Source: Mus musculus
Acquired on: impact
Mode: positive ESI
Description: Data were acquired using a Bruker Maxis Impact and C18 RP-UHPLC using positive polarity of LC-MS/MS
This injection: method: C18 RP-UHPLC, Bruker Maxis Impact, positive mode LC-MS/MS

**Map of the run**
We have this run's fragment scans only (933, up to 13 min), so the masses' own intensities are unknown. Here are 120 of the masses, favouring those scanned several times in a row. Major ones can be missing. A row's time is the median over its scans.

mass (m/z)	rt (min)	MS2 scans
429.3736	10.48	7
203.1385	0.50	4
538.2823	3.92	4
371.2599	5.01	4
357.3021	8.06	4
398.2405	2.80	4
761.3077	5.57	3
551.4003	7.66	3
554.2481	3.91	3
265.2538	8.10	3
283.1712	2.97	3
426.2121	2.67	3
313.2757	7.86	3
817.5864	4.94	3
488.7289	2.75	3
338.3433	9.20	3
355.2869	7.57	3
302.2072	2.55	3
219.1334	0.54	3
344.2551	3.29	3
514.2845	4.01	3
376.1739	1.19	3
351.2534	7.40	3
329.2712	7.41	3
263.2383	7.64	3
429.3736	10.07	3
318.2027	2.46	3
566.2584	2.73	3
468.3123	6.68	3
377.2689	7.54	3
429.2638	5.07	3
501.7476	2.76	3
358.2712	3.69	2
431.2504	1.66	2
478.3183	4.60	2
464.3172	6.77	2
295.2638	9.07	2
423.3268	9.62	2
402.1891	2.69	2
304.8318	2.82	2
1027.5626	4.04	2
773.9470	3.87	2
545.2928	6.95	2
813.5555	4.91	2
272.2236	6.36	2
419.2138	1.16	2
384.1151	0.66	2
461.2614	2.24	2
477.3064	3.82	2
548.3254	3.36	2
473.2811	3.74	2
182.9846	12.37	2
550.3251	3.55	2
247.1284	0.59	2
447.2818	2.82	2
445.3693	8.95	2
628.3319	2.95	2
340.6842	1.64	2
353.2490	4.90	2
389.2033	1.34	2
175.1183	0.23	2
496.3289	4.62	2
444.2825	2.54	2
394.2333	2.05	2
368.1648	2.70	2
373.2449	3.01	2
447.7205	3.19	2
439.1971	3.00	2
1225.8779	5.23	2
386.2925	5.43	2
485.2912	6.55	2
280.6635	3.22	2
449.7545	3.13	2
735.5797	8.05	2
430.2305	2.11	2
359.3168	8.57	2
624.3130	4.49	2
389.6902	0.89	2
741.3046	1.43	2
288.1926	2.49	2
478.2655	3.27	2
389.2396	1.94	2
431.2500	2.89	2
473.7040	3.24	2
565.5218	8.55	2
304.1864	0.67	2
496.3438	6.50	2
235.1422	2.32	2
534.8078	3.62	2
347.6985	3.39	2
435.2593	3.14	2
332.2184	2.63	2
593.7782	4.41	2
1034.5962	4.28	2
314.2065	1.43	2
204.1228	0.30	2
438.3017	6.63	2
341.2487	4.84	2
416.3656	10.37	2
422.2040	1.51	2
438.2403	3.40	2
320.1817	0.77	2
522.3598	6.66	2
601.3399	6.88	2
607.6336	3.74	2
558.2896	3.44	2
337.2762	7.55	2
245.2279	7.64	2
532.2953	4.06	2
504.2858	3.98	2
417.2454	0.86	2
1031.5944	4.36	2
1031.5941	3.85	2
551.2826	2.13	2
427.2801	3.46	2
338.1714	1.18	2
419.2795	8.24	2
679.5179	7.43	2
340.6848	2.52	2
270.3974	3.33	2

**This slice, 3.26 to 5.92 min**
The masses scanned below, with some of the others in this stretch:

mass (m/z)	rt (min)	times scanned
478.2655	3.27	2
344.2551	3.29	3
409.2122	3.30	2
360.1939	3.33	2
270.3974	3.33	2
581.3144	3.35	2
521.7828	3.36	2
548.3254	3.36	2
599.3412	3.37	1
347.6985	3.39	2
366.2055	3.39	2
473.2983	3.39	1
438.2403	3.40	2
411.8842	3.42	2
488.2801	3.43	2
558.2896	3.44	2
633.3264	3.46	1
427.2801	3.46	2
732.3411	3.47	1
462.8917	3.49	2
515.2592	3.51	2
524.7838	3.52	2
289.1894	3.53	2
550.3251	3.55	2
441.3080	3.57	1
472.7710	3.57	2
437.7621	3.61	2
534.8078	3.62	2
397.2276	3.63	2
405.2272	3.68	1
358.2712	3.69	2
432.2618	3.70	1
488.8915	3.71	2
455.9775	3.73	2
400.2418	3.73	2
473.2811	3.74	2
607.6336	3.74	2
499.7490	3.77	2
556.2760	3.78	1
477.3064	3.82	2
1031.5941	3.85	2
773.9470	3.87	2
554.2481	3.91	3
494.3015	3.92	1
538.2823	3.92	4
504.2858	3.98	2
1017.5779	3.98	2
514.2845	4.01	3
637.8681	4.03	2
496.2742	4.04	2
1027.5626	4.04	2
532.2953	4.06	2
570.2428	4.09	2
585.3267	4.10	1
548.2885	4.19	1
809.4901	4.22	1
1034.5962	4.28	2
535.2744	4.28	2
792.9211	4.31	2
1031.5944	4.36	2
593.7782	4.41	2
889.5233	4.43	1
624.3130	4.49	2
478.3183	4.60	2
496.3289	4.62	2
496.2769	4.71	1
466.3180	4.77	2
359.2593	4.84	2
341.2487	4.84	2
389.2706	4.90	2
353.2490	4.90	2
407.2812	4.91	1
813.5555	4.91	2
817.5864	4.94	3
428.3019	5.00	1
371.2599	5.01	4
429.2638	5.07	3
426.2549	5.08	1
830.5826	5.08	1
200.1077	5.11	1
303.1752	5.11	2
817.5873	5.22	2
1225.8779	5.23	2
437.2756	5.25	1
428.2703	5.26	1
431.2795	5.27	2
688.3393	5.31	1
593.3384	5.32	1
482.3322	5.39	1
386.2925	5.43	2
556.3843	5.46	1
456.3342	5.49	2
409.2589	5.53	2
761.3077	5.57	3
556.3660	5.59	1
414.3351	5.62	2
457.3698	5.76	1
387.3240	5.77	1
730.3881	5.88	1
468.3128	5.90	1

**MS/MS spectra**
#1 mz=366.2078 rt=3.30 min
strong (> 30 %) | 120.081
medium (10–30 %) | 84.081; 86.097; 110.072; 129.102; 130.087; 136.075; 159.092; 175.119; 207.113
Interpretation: Low-mass fragments fit 86.097 C5H12N+, 84.081 C5H10N+. Commonly read as 86.097 (leucine or isoleucine immonium), though other structures fit. Tentative formulas, best first: C15H32N3O5S+, score 0.11. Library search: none.

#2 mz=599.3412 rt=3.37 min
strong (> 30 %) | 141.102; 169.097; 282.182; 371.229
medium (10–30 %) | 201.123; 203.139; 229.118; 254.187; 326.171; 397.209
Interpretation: Likely formula C27H46N6O9 ([M+H]+, ion C27H47N6O9+).
Peak formulas, by exact mass:
- 141.102: C7H13N2O+
- 169.097: C8H13N2O2+
- 201.123: C9H17N2O3+
- 203.139: C9H19N2O3+
- 254.187: C13H24N3O2+
- 282.182: C14H24N3O3+
- 326.171: C15H24N3O5+
- 397.209: C18H29N4O6+

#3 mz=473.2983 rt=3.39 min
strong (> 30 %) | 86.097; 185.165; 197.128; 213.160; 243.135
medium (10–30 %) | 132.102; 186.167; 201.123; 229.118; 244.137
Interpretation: Likely formula C22H40N4O7 ([M+H]+, ion C22H41N4O7+).
Peak formulas, by exact mass:
- 86.097: C5H12N+
- 132.102: C6H14NO2+
- 185.165: C10H21N2O+
- 197.128: C10H17N2O2+
- 201.123: C9H17N2O3+
- 213.160: C11H21N2O2+
- 229.118: C10H17N2O4+
- 243.135: C11H19N2O4+

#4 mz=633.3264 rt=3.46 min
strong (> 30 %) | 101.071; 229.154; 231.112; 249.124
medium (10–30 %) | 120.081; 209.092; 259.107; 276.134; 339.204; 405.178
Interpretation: Likely formula C30H44N6O9 ([M+H]+, ion C30H45N6O9+).
Peak formulas, by exact mass:
- 101.071: C4H9N2O+
- 209.092: C10H13N2O3+
- 229.154: C11H21N2O3+
- 231.112: C13H15N2O2+
- 249.124: C13H17N2O3+
- 276.134: C14H18N3O3+
- 405.178: C19H25N4O6+

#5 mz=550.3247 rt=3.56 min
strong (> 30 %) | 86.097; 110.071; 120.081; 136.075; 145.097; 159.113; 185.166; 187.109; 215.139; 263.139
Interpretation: Likely formula C27H43N5O7 ([M+H]+, ion C27H44N5O7+). This scan alone may not settle the call.
Candidates for C27H43N5O7 [M+H]+, with the chance of each:
- 13% CC(C)CC(NC(=O)C(N)C(C)C)C(=O)NC(C(=O)NC(C)C(=O)NC(Cc1ccccc1)C(=O)O)C(C)O (in silico)
- 87% none of these
Peak formulas, by exact mass:
- 86.097: C5H12N+
- 110.071: C5H8N3+
- 136.075: C8H10NO+
- 145.097: C6H13N2O2+
- 159.113: C7H15N2O2+
- 185.166: C10H21N2O+
- 187.109: C8H15N2O3+
- 215.139: C10H19N2O3+
- 263.139: C14H19N2O3+

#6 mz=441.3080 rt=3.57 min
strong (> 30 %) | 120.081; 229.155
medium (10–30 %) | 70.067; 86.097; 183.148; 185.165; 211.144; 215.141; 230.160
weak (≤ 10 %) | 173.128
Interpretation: Likely formula C22H40N4O5 ([M+H]+, ion C22H41N4O5+).
Peak formulas, by exact mass:
- 70.067: C4H8N+
- 86.097: C5H12N+
- 173.128: C8H17N2O2+
- 183.148: C10H19N2O+
- 185.165: C10H21N2O+
- 211.144: C11H19N2O2+
- 215.141: C10H19N2O3+
- 229.155: C11H21N2O3+

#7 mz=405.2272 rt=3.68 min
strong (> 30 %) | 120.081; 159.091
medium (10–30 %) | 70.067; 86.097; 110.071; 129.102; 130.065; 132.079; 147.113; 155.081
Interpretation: Low-mass fragments fit 130.065 C9H8N+, 86.097 C5H12N+. Formula: undetermined. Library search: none.

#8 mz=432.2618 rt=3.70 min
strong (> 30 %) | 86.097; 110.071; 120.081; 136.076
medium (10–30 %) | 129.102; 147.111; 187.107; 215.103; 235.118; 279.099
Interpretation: Low-mass fragments fit 86.097 C5H12N+. Commonly read as 86.097 (leucine or isoleucine immonium), though other structures fit. Formula: undetermined. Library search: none.

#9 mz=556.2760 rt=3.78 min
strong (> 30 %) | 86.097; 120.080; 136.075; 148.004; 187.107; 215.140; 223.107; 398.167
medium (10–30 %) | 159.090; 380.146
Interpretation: Low-mass fragments fit 86.097 C5H12N+. Commonly read as 86.097 (leucine or isoleucine immonium), though other structures fit. Formula: undetermined. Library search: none.

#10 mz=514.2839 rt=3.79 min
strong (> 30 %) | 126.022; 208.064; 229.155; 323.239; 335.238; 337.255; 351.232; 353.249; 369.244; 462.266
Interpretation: Composition C26H44NO7S+; not identified further.
Peak formulas, by exact mass:
- 126.022: C2H8NO3S+
- 208.064: C7H14NO4S+
- 351.232: C24H31O2+

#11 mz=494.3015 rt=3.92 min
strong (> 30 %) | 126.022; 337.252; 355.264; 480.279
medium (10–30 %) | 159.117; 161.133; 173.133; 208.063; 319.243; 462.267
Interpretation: Low-mass fragments fit 173.133 C13H17+. Formula: undetermined. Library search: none.

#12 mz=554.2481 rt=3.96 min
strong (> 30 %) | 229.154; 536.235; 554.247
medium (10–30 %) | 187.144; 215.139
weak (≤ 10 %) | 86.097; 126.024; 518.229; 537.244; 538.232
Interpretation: Formula C26H32FN9O2S ([M+H]+), rings plus double bonds: 15. No structure assigned.
Peak formulas, by exact mass:
- 86.097: C5H12N+
- 187.144: C9H19N2O2+
- 518.229: C26H29FN9S+ (2 H2O lost)
- 536.235: C26H31FN9OS+ (H2O lost)
- 554.247: precursor

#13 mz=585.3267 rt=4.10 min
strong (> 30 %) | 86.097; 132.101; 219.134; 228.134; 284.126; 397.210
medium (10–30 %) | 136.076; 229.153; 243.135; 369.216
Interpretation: Tentative composition C26H45N6O9+.
Peak formulas, by exact mass:
- 86.097: C5H12N+
- 136.076: C8H10NO+
- 228.134: C10H18N3O3+
- 284.126: C12H18N3O5+
- 397.210: C18H29N4O6+ (C8H16N2O3 lost)

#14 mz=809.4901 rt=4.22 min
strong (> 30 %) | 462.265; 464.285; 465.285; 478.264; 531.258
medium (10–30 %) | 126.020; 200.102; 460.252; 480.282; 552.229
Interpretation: Low-mass fragments fit 126.020 C5H4NO3+. Formula: undetermined. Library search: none.

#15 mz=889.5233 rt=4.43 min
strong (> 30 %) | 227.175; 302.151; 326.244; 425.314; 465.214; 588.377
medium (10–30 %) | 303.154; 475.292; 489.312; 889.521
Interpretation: Tentatively CC(C)CC(N)C(=O)NC(CC(C)C)C(=O)NC(C(=O)NC(C(=O)NC(Cc1ccc(O)cc1)C(=O)N1CCCC1C(=O)NC(Cc1c[nH]c2ccccc12)C(=O)O)C(C)C)C(C)C or a related isomer (C47H68N8O9, [M+H]+).
Peak formulas, by exact mass:
- 302.151: C16H20N3O3+
- 326.244: C17H32N3O3+
- 889.521: precursor

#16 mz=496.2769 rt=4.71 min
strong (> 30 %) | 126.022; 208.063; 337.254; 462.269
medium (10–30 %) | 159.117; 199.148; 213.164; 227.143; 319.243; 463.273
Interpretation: Tentative composition C26H42NO6S+.
Peak formulas, by exact mass:
- 126.022: C2H8NO3S+
- 159.117: C12H15+
- 199.148: C15H19+
- 208.063: C7H14NO4S+
- 213.164: C16H21+
- 227.143: C16H19O+
- 319.243: C24H31+
- 337.254: C24H33O+

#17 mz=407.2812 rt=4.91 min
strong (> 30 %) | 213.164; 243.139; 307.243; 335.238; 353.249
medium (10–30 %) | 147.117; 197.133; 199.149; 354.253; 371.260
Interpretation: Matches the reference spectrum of 3-alpha-7-beta-12-keto. Formula C24H38O5, ion [M+H]+, structure OC1CCC2(C)C(C1)CC(O)C1C2CC(=O)C2(C)C(C(C)CCC(=O)O)CCC12. A positional isomer or stereoisomer could give the same spectrum.
Peak formulas, by exact mass:
- 147.117: C11H15+
- 197.133: C15H17+
- 199.149: C15H19+
- 213.164: C16H21+ (C8H18O5 lost)
- 307.243: C23H31+
- 335.238: C24H31O+
- 353.249: C24H33O2+ (3 H2O lost)
- 371.260: C24H35O3+ (2 H2O lost)

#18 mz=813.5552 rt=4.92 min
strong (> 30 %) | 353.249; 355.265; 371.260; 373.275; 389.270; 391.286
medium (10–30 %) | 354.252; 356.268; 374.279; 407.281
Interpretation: Appears at about the same time as scan 17, and the two masses fit one molecule, C24H38O5, as [M+H]+ there and [2M+H]+ here. That would make the ion C48H77O10+.
Peak formulas, by exact mass:
- 353.249: C24H33O2+
- 355.265: C24H35O2+
- 371.260: C24H35O3+
- 373.275: C24H37O3+
- 389.270: C24H37O4+
- 391.286: C24H39O4+
- 407.281: C24H39O5+

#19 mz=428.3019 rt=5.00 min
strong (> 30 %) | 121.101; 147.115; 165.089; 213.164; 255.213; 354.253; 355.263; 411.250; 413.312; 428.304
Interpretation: Composition C23H42NO6+; not identified further. This scan alone may not settle the call. Much of the strong signal is not assigned to this ion.

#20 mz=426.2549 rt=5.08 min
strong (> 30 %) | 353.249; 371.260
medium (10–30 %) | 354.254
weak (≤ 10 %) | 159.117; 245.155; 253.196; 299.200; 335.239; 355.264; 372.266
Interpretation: Tentative composition C19H40NO7S+. This spectrum alone may not be enough to confirm it. Much of the strong signal is not assigned to this ion.

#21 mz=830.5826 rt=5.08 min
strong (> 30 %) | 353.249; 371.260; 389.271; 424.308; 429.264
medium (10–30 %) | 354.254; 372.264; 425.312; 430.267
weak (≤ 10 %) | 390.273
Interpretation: Likely 3-Dehydrocholic acid, CC(CCC(=O)O)C1CCC2C3C(O)CC4CC(=O)CCC4(C)C3CC(O)C12C or a close isomer (C24H38O5, [2M+NH4]+). Another ion of the same compound would help confirm this.
Peak formulas, by exact mass:
- 353.249: C24H33O2+
- 371.260: C24H35O3+
- 389.271: C24H37O4+
- 424.308: C24H42NO5+
- 429.264: C26H37O5+

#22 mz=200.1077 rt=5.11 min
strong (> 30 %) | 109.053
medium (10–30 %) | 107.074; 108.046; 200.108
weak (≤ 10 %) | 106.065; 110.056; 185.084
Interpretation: Tentatively 3-(4-methylanilino)phenol, Cc1ccc(Nc2cccc(O)c2)cc1 or a related isomer (C13H13NO, [M+H]+).
Peak formulas, by exact mass:
- 106.065: C7H8N+ (C6H6O lost)
- 108.046: C6H6NO+ (C7H8 lost)
- 200.108: precursor

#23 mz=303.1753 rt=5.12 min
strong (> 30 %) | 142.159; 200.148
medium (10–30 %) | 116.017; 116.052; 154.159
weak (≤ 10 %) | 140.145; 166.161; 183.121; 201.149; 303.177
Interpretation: Likely 2-[(2-octyl-1,3-thiazolidine-4-carbonyl)amino]acetic acid, CCCCCCCCC1NC(C(=O)NCC(=O)O)CS1 or a close isomer (C14H26N2O3S, [M+H]+).
Peak formulas, by exact mass:
- 116.017: C4H6NOS+ (C10H21NO2 lost)
- 116.052: C5H10NS+ (C9H17NO3 lost)
- 140.145: C9H18N+ (C5H9NO3S lost)
- 142.159: C9H20N+ (C5H7NO3S lost)
- 154.159: C10H20N+ (C4H7NO3S lost)
- 166.161: C11H20N+ (C3H7NO3S lost)
- 183.121: C11H19S+ (C3H8N2O3 lost)
- 200.148: C11H22NS+ (C3H5NO3 lost)
- 201.149: C11H21O3+ (C3H6N2S lost)
- 303.177: precursor

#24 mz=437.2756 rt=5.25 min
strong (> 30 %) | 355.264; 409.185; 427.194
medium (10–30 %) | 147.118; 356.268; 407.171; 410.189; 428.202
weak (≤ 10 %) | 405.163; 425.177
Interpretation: Low-mass fragments fit 147.118 C11H15+. Formula: undetermined. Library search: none.

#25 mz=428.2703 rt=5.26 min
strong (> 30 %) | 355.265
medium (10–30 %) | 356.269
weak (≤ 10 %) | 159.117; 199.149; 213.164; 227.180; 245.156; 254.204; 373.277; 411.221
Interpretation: Low-mass fragments fit 159.117 C12H15+. Formula: undetermined. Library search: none.

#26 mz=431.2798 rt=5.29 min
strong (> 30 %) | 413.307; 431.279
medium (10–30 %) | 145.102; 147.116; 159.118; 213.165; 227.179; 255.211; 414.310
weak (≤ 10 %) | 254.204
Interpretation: Tentative composition C24H40NaO5+.

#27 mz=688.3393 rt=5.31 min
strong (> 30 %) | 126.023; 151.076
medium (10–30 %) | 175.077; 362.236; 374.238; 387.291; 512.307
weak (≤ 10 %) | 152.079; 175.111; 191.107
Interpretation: Tentative composition C33H54NO12S+.
Candidates for C33H53NO12S [M+H]+, with the chance of each:
- 11% Cc1c(OC2OC(C(=O)O)C(O)C(O)C2O)cc2c(c1C)OC(C)(CCCC(C)CCCC(C)CCC(=O)NCCS(=O)(=O)O)CC2 (in silico)
- 89% none of these
Peak formulas, by exact mass:
- 126.023: C2H8NO3S+
- 151.076: C9H11O2+
- 175.077: C11H11O2+
- 175.111: C12H15O+
- 191.107: C12H15O2+
- 374.238: C19H36NO4S+

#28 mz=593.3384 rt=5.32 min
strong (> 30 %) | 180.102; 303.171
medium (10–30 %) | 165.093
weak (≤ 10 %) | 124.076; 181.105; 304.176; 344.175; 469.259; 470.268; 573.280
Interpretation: [M+H]+ of C33H44N4O6; best candidate, uncertain: Urobilinogen, CCC1=C(C)C(Cc2[nH]c(Cc3[nH]c(CC4NC(=O)C(C)=C4CC)c(C)c3CCC(=O)O)c(CCC(=O)O)c2C)NC1=O.
Candidates for C33H44N4O6 [M+H]+, with the chance of each:
- 63% Urobilinogen, CCC1=C(C)C(Cc2[nH]c(Cc3[nH]c(CC4NC(=O)C(C)=C4CC)c(C)c3CCC(=O)O)c(CCC(=O)O)c2C)NC1=O
- 6% CCC1=C(C)C(Cc2[nH]c(Cc3[nH]c(CC4NC(=O)C(CC)=C4C)c(C)c3CCC(=O)O)c(CCC(=O)O)c2C)NC1=O
- 31% none of these
Peak formulas, by exact mass:
- 124.076: C7H10NO+
- 165.093: C10H13O2+
- 180.102: C10H14NO2+
- 303.171: C17H23N2O3+
- 344.175: C22H22N3O+
- 469.259: C28H37O6+ (C5H8N4 lost)

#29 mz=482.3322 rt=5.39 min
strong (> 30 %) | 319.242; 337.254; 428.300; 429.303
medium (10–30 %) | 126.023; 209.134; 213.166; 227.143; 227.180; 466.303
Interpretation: [M+H]+ of C27H47NO4S; best candidate, uncertain: CSCCNC(=O)CCC(C)C1CCC2C3C(O)CC4CC(O)CCC4(C)C3CC(O)C12C. Likely class: Steroids and steroid derivatives.
Candidates for C27H47NO4S [M+H]+, with the chance of each:
- 50% CSCCNC(=O)CCC(C)C1CCC2C3C(O)CC4CC(O)CCC4(C)C3CC(O)C12C
- 9% CSCCNC(=O)CCC(C)C1CCC2C3C(O)C(O)C4CC(O)CCC4(C)C3CCC12C
- 41% none of these
Peak formulas, by exact mass:
- 126.023: C2H8NO3S+
- 209.134: C16H17+
- 213.166: C16H21+
- 227.143: C16H19O+
- 227.180: C17H23+
- 319.242: C24H31+
- 428.300: C27H42NOS+ (3 H2O lost)
- 466.303: C26H44NO4S+ (CH4 lost)

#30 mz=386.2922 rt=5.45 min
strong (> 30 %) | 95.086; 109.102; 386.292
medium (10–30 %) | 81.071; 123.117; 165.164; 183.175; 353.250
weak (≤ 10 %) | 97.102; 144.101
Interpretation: Likely formula C21H39NO5 ([M+H]+, ion C21H40NO5+).
Peak formulas, by exact mass:
- 81.071: C6H9+
- 95.086: C7H11+
- 97.102: C7H13+
- 109.102: C8H13+
- 123.117: C9H15+
- 144.101: C7H14NO2+
- 165.164: C12H21+
- 183.175: C12H23O+
- 386.292: precursor

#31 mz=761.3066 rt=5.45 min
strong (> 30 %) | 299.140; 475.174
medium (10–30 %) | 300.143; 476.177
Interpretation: Tentatively Bilirubin glucuronide, C=CC1=C(C)C(=Cc2[nH]c(Cc3[nH]c(C=C4NC(=O)C(C)=C4C=C)c(C)c3CCC(=O)O)c(CCC(=O)OC3OC(C(=O)O)C(O)C(O)C3O)c2C)NC1=O or a related isomer (C39H44N4O12, [M+H]+). Likely class: Tetrapyrroles and derivatives.
Candidates for C39H44N4O12 [M+H]+, with the chance of each:
- 23% Bilirubin glucuronide, C=CC1=C(C)C(=Cc2[nH]c(Cc3[nH]c(C=C4NC(=O)C(C)=C4C=C)c(C)c3CCC(=O)O)c(CCC(=O)OC3OC(C(=O)O)C(O)C(O)C3O)c2C)NC1=O
- 21% mono(glucosyluronic acid)bilirubin, C=CC1=C(C)C(=Cc2[nH]c(Cc3[nH]c(C=C4NC(=O)C(C)=C4C=C)c(C)c3CCC(=O)OC3OC(C(=O)O)C(O)C(O)C3O)c(CCC(=O)O)c2C)NC1=O
- 3% C=CC1=C(C)C(=Cc2[nH]c(Cc3[nH]c(C=C4NC(=O)C(C)=C4C=C)c(C)c3CCC(=O)O)c(CCC(=O)OC3C(O)C(O)OC(C(=O)O)C3O)c2C)NC1=O
- 3% C=CC1=C(C)C(=Cc2[nH]c(Cc3[nH]c(C=C4NC(=O)C(C)=C4C=C)c(C)c3CCC(=O)O)c(CCC(=O)OC3C(O)OC(C(=O)O)C(O)C3O)c2C)NC1=O
- 50% none of these
Peak formulas, by exact mass:
- 299.140: C17H19N2O3+

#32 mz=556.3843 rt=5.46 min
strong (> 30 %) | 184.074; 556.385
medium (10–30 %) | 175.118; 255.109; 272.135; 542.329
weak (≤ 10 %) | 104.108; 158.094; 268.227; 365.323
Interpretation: Low-mass fragments fit 104.108 C5H14NO+. Commonly read as 104.108 (choline), though other structures fit. Formula: undetermined. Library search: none.

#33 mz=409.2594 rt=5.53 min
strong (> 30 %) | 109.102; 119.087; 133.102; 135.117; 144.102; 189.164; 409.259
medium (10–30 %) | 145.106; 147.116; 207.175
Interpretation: Tentative composition C23H37O6+. This scan alone may not settle the call.
Peak formulas, by exact mass:
- 109.102: C8H13+
- 119.087: C9H11+
- 133.102: C10H13+
- 135.117: C10H15+
- 189.164: C14H21+
- 207.175: C14H23O+
- 409.259: precursor

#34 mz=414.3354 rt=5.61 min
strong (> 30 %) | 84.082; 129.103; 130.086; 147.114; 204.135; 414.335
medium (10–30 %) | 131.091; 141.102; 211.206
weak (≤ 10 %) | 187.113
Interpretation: Likely formula C22H43N3O4 ([M+H]+, ion C22H44N3O4+).
Candidates for C22H43N3O4 [M+H]+, with the chance of each:
- 8% CCCCCCCCCCCCCC(=O)NCCCCC(NC(=O)CN)C(=O)O (in silico)
- 7% CCCCCCCCCCCCCC(=O)NCC(=O)NC(CCCCN)C(=O)O (in silico)
- 85% none of these
Peak formulas, by exact mass:
- 84.082: C5H10N+
- 129.103: C6H13N2O+
- 130.086: C6H12NO2+
- 141.102: C7H13N2O+
- 147.114: C6H15N2O2+
- 187.113: C13H15O+
- 204.135: C8H18N3O3+
- 211.206: C14H27O+
- 414.335: precursor

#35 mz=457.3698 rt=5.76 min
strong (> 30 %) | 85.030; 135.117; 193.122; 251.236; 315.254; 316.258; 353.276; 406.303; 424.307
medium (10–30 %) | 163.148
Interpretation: Tentative composition C30H49O3+. Much of the strong signal is not assigned to this ion.

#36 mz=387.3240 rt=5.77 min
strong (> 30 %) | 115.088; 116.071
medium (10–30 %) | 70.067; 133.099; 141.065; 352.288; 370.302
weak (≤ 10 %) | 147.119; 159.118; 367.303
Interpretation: Tentatively 3-hydroxyhexadecanoyl ornithine, CCCCCCCCCCCCCC(O)CC(=O)NC(CCCN)C(=O)O or a related isomer (C21H42N2O4, [M+H]+).
Candidates for C21H42N2O4 [M+H]+, with the chance of each:
- 27% 3-hydroxyhexadecanoyl ornithine, CCCCCCCCCCCCCC(O)CC(=O)NC(CCCN)C(=O)O
- 73% none of these
Peak formulas, by exact mass:
- 70.067: C4H8N+
- 115.088: C5H11N2O+
- 116.071: C5H10NO2+
- 133.099: C5H13N2O2+
- 141.065: C6H9N2O2+
- 159.118: C12H15+
- 352.288: C21H38NO3+ (H2O + NH3 lost)

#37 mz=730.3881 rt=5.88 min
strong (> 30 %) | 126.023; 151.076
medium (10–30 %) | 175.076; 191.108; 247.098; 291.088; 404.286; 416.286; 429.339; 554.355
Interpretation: Likely formula C36H59NO12S ([M+H]+, ion C36H60NO12S+).
Candidates for C36H59NO12S [M+H]+, with the chance of each:
- 17% Cc1c(OC2OC(C(=O)O)C(O)C(O)C2O)cc2c(c1C)OC(C)(CCCC(C)CCCC(C)CCCC(C)C(=O)NCCS(=O)(=O)O)CC2 (in silico)
- 83% none of these
Peak formulas, by exact mass:
- 126.023: C2H8NO3S+
- 151.076: C9H11O2+
- 175.076: C11H11O2+
- 191.108: C12H15O2+
- 247.098: C14H15O4+
- 404.286: C21H42NO4S+
- 416.286: C22H42NO4S+

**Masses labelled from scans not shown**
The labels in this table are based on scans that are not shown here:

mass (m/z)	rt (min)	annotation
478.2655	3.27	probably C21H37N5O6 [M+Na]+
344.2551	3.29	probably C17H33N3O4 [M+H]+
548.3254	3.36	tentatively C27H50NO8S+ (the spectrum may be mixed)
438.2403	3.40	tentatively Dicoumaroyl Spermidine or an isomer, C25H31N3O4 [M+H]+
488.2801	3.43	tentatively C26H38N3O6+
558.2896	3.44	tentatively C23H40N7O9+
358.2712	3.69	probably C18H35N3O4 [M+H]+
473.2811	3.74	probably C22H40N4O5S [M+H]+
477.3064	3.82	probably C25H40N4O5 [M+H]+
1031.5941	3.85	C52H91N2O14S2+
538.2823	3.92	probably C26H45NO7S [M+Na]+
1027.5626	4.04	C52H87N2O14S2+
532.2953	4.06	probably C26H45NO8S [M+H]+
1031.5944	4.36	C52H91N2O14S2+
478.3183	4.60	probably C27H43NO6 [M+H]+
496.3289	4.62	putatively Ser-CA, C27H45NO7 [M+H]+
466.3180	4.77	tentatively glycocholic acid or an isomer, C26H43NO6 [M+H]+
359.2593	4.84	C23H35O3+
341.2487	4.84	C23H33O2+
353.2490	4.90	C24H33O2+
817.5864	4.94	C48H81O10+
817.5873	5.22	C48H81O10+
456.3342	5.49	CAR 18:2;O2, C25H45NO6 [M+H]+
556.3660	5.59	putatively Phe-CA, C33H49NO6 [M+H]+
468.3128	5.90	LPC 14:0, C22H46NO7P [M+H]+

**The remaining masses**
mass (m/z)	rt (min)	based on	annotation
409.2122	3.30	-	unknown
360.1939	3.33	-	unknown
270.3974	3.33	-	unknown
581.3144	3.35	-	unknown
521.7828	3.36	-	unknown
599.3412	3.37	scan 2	probably C27H46N6O9 [M+H]+
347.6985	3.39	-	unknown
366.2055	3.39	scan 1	unknown
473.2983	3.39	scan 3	probably C22H40N4O7 [M+H]+
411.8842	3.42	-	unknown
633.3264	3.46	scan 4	probably C30H44N6O9 [M+H]+
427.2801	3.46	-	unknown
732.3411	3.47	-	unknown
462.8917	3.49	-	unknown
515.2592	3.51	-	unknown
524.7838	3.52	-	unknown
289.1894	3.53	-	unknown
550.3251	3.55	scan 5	probably C27H43N5O7 [M+H]+
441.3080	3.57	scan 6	probably C22H40N4O5 [M+H]+
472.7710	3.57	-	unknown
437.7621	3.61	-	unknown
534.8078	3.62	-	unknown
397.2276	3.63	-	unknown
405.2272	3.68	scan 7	unknown
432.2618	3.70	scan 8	unknown
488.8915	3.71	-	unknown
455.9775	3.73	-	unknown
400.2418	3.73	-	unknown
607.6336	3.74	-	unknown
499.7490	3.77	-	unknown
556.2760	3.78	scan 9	unknown
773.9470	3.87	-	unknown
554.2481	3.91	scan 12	probably C26H32FN9O2S [M+H]+
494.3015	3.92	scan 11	unknown
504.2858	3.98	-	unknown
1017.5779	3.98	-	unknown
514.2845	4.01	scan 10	C26H44NO7S+
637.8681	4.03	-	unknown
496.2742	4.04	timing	probably [M+H-2H2O]+ of the molecule that gives 532.2953 (C26H45NO8S)
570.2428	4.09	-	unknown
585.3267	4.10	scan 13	tentatively C26H45N6O9+
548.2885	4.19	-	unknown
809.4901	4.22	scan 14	unknown
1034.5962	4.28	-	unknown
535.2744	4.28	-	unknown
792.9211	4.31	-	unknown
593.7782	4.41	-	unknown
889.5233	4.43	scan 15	tentatively CC(C)CC(N)C(=O)NC(CC(C)C)C(=O)NC(C(=O)NC(C(=O)NC(Cc1ccc(O)cc1)C(=O)N1CCCC1C(=O)NC(Cc1c[nH]c2ccccc12)C(=O)O)C(C)C)C(C)C or an isomer, C47H68N8O9 [M+H]+
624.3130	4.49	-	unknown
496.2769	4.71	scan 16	tentatively C26H42NO6S+
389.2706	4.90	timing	probably [M+H-H2O]+ of the molecule that gives 407.2812 (putatively 3-alpha-7-beta-12-keto)
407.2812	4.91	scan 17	putatively 3-alpha-7-beta-12-keto, C24H38O5 [M+H]+
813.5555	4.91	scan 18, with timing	probably [2M+H]+ of the molecule that gives 407.2812 (putatively 3-alpha-7-beta-12-keto)
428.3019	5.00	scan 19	probably C23H42NO6+ (the spectrum may be mixed)
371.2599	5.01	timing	probably [M+H-2H2O]+ of the molecule that gives 830.5826 (likely 3-Dehydrocholic acid or an isomer)
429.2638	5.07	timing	probably [M+Na]+ of the molecule that gives 830.5826 (likely 3-Dehydrocholic acid or an isomer)
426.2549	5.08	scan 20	tentatively C19H40NO7S+ (the spectrum may be mixed)
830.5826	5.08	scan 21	likely 3-Dehydrocholic acid or an isomer, C24H38O5 [2M+NH4]+
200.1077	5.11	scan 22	tentatively 3-(4-methylanilino)phenol or an isomer, C13H13NO [M+H]+
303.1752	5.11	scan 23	likely 2-[(2-octyl-1,3-thiazolidine-4-carbonyl)amino]acetic acid or an isomer, C14H26N2O3S [M+H]+
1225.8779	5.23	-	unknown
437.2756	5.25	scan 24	unknown
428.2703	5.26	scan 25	unknown
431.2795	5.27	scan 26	tentatively C24H40NaO5+
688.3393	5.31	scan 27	tentatively C33H54NO12S+
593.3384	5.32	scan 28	tentatively Urobilinogen, C33H44N4O6 [M+H]+
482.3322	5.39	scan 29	tentatively CSCCNC(=O)CCC(C)C1CCC2C3C(O)CC4CC(O)CCC4(C)C3CC(O)C12C, C27H47NO4S [M+H]+
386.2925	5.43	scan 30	probably C21H39NO5 [M+H]+
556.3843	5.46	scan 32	unknown
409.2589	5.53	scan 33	tentatively C23H37O6+
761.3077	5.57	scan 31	tentatively Bilirubin glucuronide or an isomer, C39H44N4O12 [M+H]+
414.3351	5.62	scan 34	probably C22H43N3O4 [M+H]+
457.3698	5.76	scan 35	tentatively C30H49O3+ (the spectrum may be mixed)
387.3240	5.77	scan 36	tentatively 3-hydroxyhexadecanoyl ornithine or an isomer, C21H42N2O4 [M+H]+
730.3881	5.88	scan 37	probably C36H59NO12S [M+H]+

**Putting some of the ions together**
- At 4.06 min, 2 masses probably come from one molecule, C26H45NO8S: 532.2953 [M+H]+ and 496.2742 [M+H-2H2O]+.
- At 4.91 min, 3 masses probably come from one molecule, putatively 3-alpha-7-beta-12-keto (C24H38O5): 407.2812 [M+H]+, 389.2706 [M+H-H2O]+ and 813.5555 [2M+H]+.
- At 5.08 min, 3 masses probably come from one molecule, likely 3-Dehydrocholic acid or an isomer (C24H38O5): 830.5826 [2M+NH4]+, 429.2638 [M+Na]+ and 371.2599 [M+H-2H2O]+.